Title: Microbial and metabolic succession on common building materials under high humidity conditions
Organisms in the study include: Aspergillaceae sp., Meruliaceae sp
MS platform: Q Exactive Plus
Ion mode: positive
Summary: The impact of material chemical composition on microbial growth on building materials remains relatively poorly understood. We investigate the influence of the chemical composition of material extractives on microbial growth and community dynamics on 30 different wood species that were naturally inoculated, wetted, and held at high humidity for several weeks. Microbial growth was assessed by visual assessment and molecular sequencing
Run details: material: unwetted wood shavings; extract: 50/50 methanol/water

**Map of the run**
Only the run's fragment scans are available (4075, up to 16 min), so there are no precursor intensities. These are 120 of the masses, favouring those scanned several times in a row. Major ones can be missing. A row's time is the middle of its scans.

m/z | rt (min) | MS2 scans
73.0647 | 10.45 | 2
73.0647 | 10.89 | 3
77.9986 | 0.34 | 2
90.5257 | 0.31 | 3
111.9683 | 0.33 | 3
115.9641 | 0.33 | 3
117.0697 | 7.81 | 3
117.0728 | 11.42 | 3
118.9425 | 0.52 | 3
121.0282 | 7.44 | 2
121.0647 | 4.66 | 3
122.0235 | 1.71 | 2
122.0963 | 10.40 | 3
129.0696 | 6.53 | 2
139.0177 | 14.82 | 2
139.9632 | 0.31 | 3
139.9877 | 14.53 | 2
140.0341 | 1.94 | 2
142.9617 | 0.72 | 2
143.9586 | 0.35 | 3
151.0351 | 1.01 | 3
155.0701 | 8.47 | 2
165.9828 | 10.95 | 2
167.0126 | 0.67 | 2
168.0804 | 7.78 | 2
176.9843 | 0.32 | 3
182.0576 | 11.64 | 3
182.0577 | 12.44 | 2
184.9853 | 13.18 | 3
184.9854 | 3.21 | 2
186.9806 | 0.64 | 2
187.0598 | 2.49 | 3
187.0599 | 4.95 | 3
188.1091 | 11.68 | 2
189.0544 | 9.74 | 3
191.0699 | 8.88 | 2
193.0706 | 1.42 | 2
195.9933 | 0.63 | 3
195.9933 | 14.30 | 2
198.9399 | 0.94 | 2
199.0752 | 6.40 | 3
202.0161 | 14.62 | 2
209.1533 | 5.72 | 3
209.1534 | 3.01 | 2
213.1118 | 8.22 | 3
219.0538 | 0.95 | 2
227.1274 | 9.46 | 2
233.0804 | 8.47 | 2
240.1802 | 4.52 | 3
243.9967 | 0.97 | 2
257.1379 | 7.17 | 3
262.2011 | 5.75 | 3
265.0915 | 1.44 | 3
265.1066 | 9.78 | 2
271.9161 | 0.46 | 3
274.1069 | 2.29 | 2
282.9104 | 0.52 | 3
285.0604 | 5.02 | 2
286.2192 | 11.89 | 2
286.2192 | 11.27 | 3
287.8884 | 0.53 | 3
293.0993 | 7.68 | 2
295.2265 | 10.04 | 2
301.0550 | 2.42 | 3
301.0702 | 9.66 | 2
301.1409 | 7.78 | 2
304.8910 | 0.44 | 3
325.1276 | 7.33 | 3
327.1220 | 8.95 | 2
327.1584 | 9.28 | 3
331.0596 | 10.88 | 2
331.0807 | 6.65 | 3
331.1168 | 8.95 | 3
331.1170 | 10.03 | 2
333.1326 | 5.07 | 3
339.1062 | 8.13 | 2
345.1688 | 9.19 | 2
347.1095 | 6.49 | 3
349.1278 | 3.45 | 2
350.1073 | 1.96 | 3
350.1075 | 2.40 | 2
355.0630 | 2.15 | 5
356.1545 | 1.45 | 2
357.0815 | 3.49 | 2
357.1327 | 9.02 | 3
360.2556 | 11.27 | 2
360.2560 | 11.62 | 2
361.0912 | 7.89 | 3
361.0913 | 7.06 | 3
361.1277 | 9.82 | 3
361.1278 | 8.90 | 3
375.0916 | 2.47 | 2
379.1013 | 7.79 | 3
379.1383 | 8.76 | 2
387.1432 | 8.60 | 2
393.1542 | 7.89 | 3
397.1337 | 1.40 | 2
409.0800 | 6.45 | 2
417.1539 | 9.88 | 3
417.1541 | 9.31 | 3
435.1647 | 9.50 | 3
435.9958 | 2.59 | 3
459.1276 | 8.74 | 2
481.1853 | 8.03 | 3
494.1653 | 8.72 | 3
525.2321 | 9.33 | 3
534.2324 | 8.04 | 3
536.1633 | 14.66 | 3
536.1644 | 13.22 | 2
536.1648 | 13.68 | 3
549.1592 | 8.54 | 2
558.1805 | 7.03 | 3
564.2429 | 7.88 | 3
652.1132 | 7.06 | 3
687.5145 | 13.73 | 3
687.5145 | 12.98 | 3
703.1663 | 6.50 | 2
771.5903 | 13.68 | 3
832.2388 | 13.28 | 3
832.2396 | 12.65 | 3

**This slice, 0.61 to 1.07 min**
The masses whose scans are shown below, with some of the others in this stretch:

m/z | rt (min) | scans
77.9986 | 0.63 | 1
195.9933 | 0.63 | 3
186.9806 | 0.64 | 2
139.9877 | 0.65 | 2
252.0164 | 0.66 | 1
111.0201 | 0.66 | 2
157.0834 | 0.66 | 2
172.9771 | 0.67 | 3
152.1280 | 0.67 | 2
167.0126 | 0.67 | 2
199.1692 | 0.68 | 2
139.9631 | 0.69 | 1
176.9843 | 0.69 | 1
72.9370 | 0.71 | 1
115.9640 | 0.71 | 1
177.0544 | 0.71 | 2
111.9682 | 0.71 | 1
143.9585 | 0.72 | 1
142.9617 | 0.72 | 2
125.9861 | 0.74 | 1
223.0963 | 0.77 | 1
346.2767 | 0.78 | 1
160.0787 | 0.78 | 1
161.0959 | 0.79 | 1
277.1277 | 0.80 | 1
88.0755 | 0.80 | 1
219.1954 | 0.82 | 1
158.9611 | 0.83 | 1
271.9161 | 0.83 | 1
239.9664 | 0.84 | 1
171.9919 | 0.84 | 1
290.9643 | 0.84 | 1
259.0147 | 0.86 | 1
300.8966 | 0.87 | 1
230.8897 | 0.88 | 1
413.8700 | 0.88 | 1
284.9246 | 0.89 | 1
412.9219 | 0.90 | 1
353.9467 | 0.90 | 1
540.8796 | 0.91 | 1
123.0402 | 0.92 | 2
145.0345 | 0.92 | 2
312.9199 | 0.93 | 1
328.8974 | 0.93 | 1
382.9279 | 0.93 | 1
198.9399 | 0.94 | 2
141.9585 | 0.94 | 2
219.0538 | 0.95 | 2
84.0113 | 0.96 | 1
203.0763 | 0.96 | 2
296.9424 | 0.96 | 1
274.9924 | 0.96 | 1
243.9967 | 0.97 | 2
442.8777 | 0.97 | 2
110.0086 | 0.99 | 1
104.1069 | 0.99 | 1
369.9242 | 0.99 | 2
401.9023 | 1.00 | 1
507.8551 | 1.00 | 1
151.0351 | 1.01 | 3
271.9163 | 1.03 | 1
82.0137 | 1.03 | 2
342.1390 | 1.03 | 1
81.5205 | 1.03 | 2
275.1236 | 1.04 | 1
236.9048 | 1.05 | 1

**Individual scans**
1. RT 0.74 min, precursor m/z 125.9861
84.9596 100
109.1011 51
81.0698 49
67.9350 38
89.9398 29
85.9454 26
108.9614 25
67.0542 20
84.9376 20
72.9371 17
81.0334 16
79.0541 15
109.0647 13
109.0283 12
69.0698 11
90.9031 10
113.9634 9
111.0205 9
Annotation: No annotation.

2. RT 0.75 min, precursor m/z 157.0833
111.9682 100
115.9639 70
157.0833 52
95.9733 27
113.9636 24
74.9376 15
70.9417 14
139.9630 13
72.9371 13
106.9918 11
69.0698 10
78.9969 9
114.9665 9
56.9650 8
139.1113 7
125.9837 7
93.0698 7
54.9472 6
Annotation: The ion is C6H14NaO3+. This ion alone may not settle the call. Some main peaks are unassigned, so the spectrum may be mixed.

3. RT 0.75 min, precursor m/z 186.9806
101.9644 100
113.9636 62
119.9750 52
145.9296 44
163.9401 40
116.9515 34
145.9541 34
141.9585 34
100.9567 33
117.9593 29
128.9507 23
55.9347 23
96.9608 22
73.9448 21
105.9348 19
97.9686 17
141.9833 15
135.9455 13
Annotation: Reads as inorganic or metal-containing ion.

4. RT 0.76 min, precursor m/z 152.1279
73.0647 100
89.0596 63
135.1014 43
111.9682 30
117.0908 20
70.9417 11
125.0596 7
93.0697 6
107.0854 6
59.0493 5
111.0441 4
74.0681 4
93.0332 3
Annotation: [M+NH4]+ of C6H14O3; a weak lead is 2-(2-Ethoxyethoxy)ethanol, CCOCCOCCO or something close to it. Likely class: Organooxygen compounds.
Possible structures for C6H14O3 [M+NH4]+ (probability): 0.39 2-(2-Ethoxyethoxy)ethanol, CCOCCOCCO; 0.61 not listed
Peak formulas, by exact mass: 59.0493 = C3H7O+; 73.0647 = C4H9O+; 89.0596 = C4H9O2+; 117.0908 = C6H13O2+ loss of H2O + NH3; 135.1014 = C6H15O3+ loss of NH3

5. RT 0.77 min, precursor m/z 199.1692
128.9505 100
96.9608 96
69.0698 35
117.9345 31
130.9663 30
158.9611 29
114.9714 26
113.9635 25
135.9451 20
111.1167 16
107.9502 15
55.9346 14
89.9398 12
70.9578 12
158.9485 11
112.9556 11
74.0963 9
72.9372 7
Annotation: Tentative composition C12H23O2+. Some main peaks are unassigned, so the spectrum may be mixed.

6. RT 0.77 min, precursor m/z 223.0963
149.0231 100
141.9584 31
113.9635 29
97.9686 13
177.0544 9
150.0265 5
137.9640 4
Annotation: Likely Diethyl phthalate, CCOC(=O)c1ccccc1C(=O)OCC or a close isomer (C12H14O4, [M+H]+). Likely class: Benzene and substituted derivatives.
Possible structures for C12H14O4 [M+H]+ (probability): 0.48 Diethyl phthalate, CCOC(=O)c1ccccc1C(=O)OCC; 0.52 not listed
Peak formulas, by exact mass: 149.0231 = C8H5O3+ loss of C4H10O; 177.0544 = C10H9O3+ loss of C2H6O

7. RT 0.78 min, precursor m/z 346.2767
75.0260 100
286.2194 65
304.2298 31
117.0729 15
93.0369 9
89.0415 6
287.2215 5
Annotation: Ranked ion formulas (unconfirmed): C19H40NO2S+, score 0.60. The first would be C19H39NO2S as [M+H]+. Under C19H40NO2S+: fragment formulas: 304.2298 C16H34NO2S+, 286.2194 C16H32NOS+, 117.0729 C6H13S+, 93.0369 C3H9OS+, 89.0415 C4H9S+, 75.0260 C3H7S+. Precursor loses C3H6 to 304.2298.

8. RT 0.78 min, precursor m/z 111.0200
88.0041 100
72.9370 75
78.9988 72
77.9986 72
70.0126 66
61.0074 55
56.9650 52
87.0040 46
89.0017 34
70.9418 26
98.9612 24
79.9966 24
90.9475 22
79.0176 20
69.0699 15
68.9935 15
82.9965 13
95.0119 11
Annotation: Not annotated.

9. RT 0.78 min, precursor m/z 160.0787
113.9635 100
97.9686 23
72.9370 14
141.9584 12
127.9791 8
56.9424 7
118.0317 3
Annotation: Reads as inorganic or metal-containing ion. A better scan would help confirm this.

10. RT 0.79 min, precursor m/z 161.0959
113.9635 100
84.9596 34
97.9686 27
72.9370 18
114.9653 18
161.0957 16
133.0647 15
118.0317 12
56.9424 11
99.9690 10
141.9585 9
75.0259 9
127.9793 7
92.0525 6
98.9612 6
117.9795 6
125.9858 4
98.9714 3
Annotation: Reads as inorganic or metal-containing ion. May be an in-source fragment.

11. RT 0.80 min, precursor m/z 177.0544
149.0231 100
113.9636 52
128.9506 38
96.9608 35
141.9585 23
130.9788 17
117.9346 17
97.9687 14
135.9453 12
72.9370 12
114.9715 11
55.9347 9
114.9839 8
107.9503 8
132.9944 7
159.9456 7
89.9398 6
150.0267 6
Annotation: Likely Monoethyl phthalate, CCOC(=O)c1ccccc1C(=O)O or a close isomer (C10H10O4, [M+H-H2O]+). Some main peaks are unassigned, so the spectrum may be mixed.

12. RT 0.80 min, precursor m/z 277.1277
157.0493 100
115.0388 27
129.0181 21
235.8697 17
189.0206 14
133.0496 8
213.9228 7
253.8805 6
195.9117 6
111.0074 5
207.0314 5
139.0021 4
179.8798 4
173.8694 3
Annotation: Likely Triethyl citrate, CCOC(=O)CC(O)(CC(=O)OCC)C(=O)OCC or a close isomer (C12H20O7, [M+H]+). Likely class: Carboxylic acids and derivatives.
Possible structures for C12H20O7 [M+H]+ (probability): 0.37 Triethyl citrate, CCOC(=O)CC(O)(CC(=O)OCC)C(=O)OCC; 0.03 triethyl 1-hydroxypropane-1,2,3-tricarboxylate, CCOC(=O)CC(C(=O)OCC)C(O)C(=O)OCC; 0.03 2,5-diethoxy-3-ethoxycarbonyl-5-oxopentanoic acid, CCOC(=O)CC(C(=O)OCC)C(OCC)C(=O)O; 0.57 not listed
Peak formulas, by exact mass: 111.0074 = C5H3O3+; 115.0388 = C5H7O3+; 129.0181 = C5H5O4+; 133.0496 = C5H9O4+; 157.0493 = C7H9O4+

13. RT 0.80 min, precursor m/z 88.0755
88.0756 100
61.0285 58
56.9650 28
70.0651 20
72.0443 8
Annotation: C4H10NO+; most likely C4H9NO as [M+H]+. No structure assigned.

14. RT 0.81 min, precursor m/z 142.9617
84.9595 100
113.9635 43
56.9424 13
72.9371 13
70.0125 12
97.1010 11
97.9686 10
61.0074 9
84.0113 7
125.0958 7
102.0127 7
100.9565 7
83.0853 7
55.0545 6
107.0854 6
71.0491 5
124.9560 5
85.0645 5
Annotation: Not annotated.

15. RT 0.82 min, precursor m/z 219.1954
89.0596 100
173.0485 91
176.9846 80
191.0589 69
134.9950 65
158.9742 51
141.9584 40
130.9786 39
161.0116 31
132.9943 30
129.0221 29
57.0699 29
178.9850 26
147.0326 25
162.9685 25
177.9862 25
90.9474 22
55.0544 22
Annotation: C12H27O3+; most likely C12H26O3 as [M+H]+. No structure assigned. Some main peaks are unassigned, so the spectrum may be mixed.

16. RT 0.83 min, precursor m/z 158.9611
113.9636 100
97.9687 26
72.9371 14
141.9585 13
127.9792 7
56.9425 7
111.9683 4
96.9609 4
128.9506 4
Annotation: Reads as inorganic or metal-containing ion.

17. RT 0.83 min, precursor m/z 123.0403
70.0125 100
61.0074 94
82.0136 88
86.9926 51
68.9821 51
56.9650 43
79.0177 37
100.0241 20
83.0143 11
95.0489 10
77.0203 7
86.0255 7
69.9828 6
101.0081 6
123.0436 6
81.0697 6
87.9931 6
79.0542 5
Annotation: No annotation.

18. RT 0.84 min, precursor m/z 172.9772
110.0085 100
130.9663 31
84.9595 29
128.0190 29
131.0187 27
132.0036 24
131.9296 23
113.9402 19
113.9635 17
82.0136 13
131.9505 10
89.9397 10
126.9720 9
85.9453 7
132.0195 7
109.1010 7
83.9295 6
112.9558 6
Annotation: Reads as inorganic or metal-containing ion. A better scan would help confirm this.

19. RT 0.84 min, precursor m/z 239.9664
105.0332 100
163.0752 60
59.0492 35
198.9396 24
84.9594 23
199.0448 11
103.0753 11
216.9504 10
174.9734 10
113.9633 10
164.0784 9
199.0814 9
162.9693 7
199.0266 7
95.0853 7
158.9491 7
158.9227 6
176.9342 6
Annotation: Reads as inorganic or metal-containing ion. A better scan would help confirm this.

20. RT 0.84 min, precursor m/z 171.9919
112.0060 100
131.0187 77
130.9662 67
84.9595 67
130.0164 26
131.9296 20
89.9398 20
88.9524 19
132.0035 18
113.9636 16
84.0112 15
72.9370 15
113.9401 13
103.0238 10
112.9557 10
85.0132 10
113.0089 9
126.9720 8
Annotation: Reads as inorganic or metal-containing ion.

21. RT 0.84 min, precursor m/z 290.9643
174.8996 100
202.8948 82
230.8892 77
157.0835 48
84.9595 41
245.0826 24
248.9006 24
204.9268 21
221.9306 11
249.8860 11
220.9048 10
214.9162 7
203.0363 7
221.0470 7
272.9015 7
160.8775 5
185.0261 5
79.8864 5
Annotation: Reads as inorganic or metal-containing ion.

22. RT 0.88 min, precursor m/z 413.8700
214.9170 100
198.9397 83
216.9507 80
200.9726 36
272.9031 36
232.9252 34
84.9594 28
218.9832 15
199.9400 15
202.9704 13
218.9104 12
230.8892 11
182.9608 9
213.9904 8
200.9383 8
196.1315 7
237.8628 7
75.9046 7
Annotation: Reads as inorganic or metal-containing ion.

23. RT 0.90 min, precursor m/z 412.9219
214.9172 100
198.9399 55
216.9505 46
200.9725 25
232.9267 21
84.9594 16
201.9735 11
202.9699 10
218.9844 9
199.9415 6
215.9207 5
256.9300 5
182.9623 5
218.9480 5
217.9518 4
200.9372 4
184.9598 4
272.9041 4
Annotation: Reads as inorganic or metal-containing ion.

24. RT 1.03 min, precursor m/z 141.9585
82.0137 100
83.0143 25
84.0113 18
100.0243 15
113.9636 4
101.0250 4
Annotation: Reads as iron adduct ion (FeC3H4NO2+). A better scan would help confirm this.

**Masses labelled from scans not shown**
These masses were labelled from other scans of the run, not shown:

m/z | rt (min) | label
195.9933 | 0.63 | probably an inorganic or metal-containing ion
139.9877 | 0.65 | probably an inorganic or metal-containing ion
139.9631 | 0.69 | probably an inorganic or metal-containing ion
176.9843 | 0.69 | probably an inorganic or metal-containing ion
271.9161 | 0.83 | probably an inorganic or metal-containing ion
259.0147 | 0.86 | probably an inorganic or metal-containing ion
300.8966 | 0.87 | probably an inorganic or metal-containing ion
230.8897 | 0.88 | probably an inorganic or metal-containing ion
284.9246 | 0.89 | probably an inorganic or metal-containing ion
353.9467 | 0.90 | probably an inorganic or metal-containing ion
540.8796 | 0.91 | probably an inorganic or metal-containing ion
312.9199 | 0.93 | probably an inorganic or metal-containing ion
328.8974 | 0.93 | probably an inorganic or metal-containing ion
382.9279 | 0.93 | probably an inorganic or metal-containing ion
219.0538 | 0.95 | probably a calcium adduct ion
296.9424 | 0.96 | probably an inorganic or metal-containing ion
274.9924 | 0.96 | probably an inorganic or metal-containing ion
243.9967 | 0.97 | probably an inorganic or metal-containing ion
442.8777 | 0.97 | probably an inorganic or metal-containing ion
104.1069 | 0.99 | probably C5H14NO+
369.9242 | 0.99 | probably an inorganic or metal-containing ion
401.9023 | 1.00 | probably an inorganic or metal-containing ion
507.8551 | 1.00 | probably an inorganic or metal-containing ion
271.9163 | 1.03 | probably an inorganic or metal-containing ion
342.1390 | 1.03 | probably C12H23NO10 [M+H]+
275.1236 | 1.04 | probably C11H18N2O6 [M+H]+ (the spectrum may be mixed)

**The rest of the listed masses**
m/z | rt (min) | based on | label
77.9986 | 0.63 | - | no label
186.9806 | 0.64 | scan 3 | probably an inorganic or metal-containing ion
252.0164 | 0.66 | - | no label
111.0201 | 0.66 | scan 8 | no label
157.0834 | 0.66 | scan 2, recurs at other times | probably C6H14NaO3+ (the spectrum may be mixed) (perhaps background, or a peak's tail)
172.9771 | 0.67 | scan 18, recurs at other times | probably an inorganic or metal-containing ion (perhaps background, or a peak's tail)
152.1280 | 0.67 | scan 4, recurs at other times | tentatively 2-(2-Ethoxyethoxy)ethanol or an isomer, C6H14O3 [M+NH4]+, usually a lab contaminant (perhaps background, or a peak's tail)
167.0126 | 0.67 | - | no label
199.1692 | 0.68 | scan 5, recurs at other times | tentatively C12H23O2+ (the spectrum may be mixed) (perhaps background, or a peak's tail)
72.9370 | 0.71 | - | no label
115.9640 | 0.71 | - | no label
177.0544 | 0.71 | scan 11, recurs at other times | likely Monoethyl phthalate or an isomer, C10H10O4 [M+H-H2O]+ (the spectrum may be mixed), usually a lab contaminant (perhaps background, or a peak's tail)
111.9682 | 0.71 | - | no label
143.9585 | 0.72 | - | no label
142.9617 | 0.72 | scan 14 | no label
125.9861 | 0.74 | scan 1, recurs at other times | no label (perhaps background, or a peak's tail)
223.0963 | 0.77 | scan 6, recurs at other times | likely Diethyl phthalate or an isomer, C12H14O4 [M+H]+, usually a lab contaminant (perhaps background, or a peak's tail)
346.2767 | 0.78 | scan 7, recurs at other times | no label (perhaps background, or a peak's tail)
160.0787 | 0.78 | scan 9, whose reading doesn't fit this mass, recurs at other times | no label (perhaps background, or a peak's tail)
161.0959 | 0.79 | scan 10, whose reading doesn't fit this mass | no label
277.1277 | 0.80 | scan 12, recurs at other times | likely Triethyl citrate or an isomer, C12H20O7 [M+H]+, usually a lab contaminant (perhaps background, or a peak's tail)
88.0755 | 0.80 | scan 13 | probably C4H9NO [M+H]+
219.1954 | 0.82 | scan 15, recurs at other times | probably C12H26O3 [M+H]+ (the spectrum may be mixed) (perhaps background, or a peak's tail)
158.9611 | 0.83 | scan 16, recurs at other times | probably an inorganic or metal-containing ion (perhaps background, or a peak's tail)
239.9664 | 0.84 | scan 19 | probably an inorganic or metal-containing ion
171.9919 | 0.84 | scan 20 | probably an inorganic or metal-containing ion
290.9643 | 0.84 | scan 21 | probably an inorganic or metal-containing ion
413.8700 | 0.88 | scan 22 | probably an inorganic or metal-containing ion
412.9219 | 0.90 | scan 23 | probably an inorganic or metal-containing ion
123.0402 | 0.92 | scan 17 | no label
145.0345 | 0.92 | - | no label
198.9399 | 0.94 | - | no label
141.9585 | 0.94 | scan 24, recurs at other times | probably an iron adduct ion (perhaps background, or a peak's tail)
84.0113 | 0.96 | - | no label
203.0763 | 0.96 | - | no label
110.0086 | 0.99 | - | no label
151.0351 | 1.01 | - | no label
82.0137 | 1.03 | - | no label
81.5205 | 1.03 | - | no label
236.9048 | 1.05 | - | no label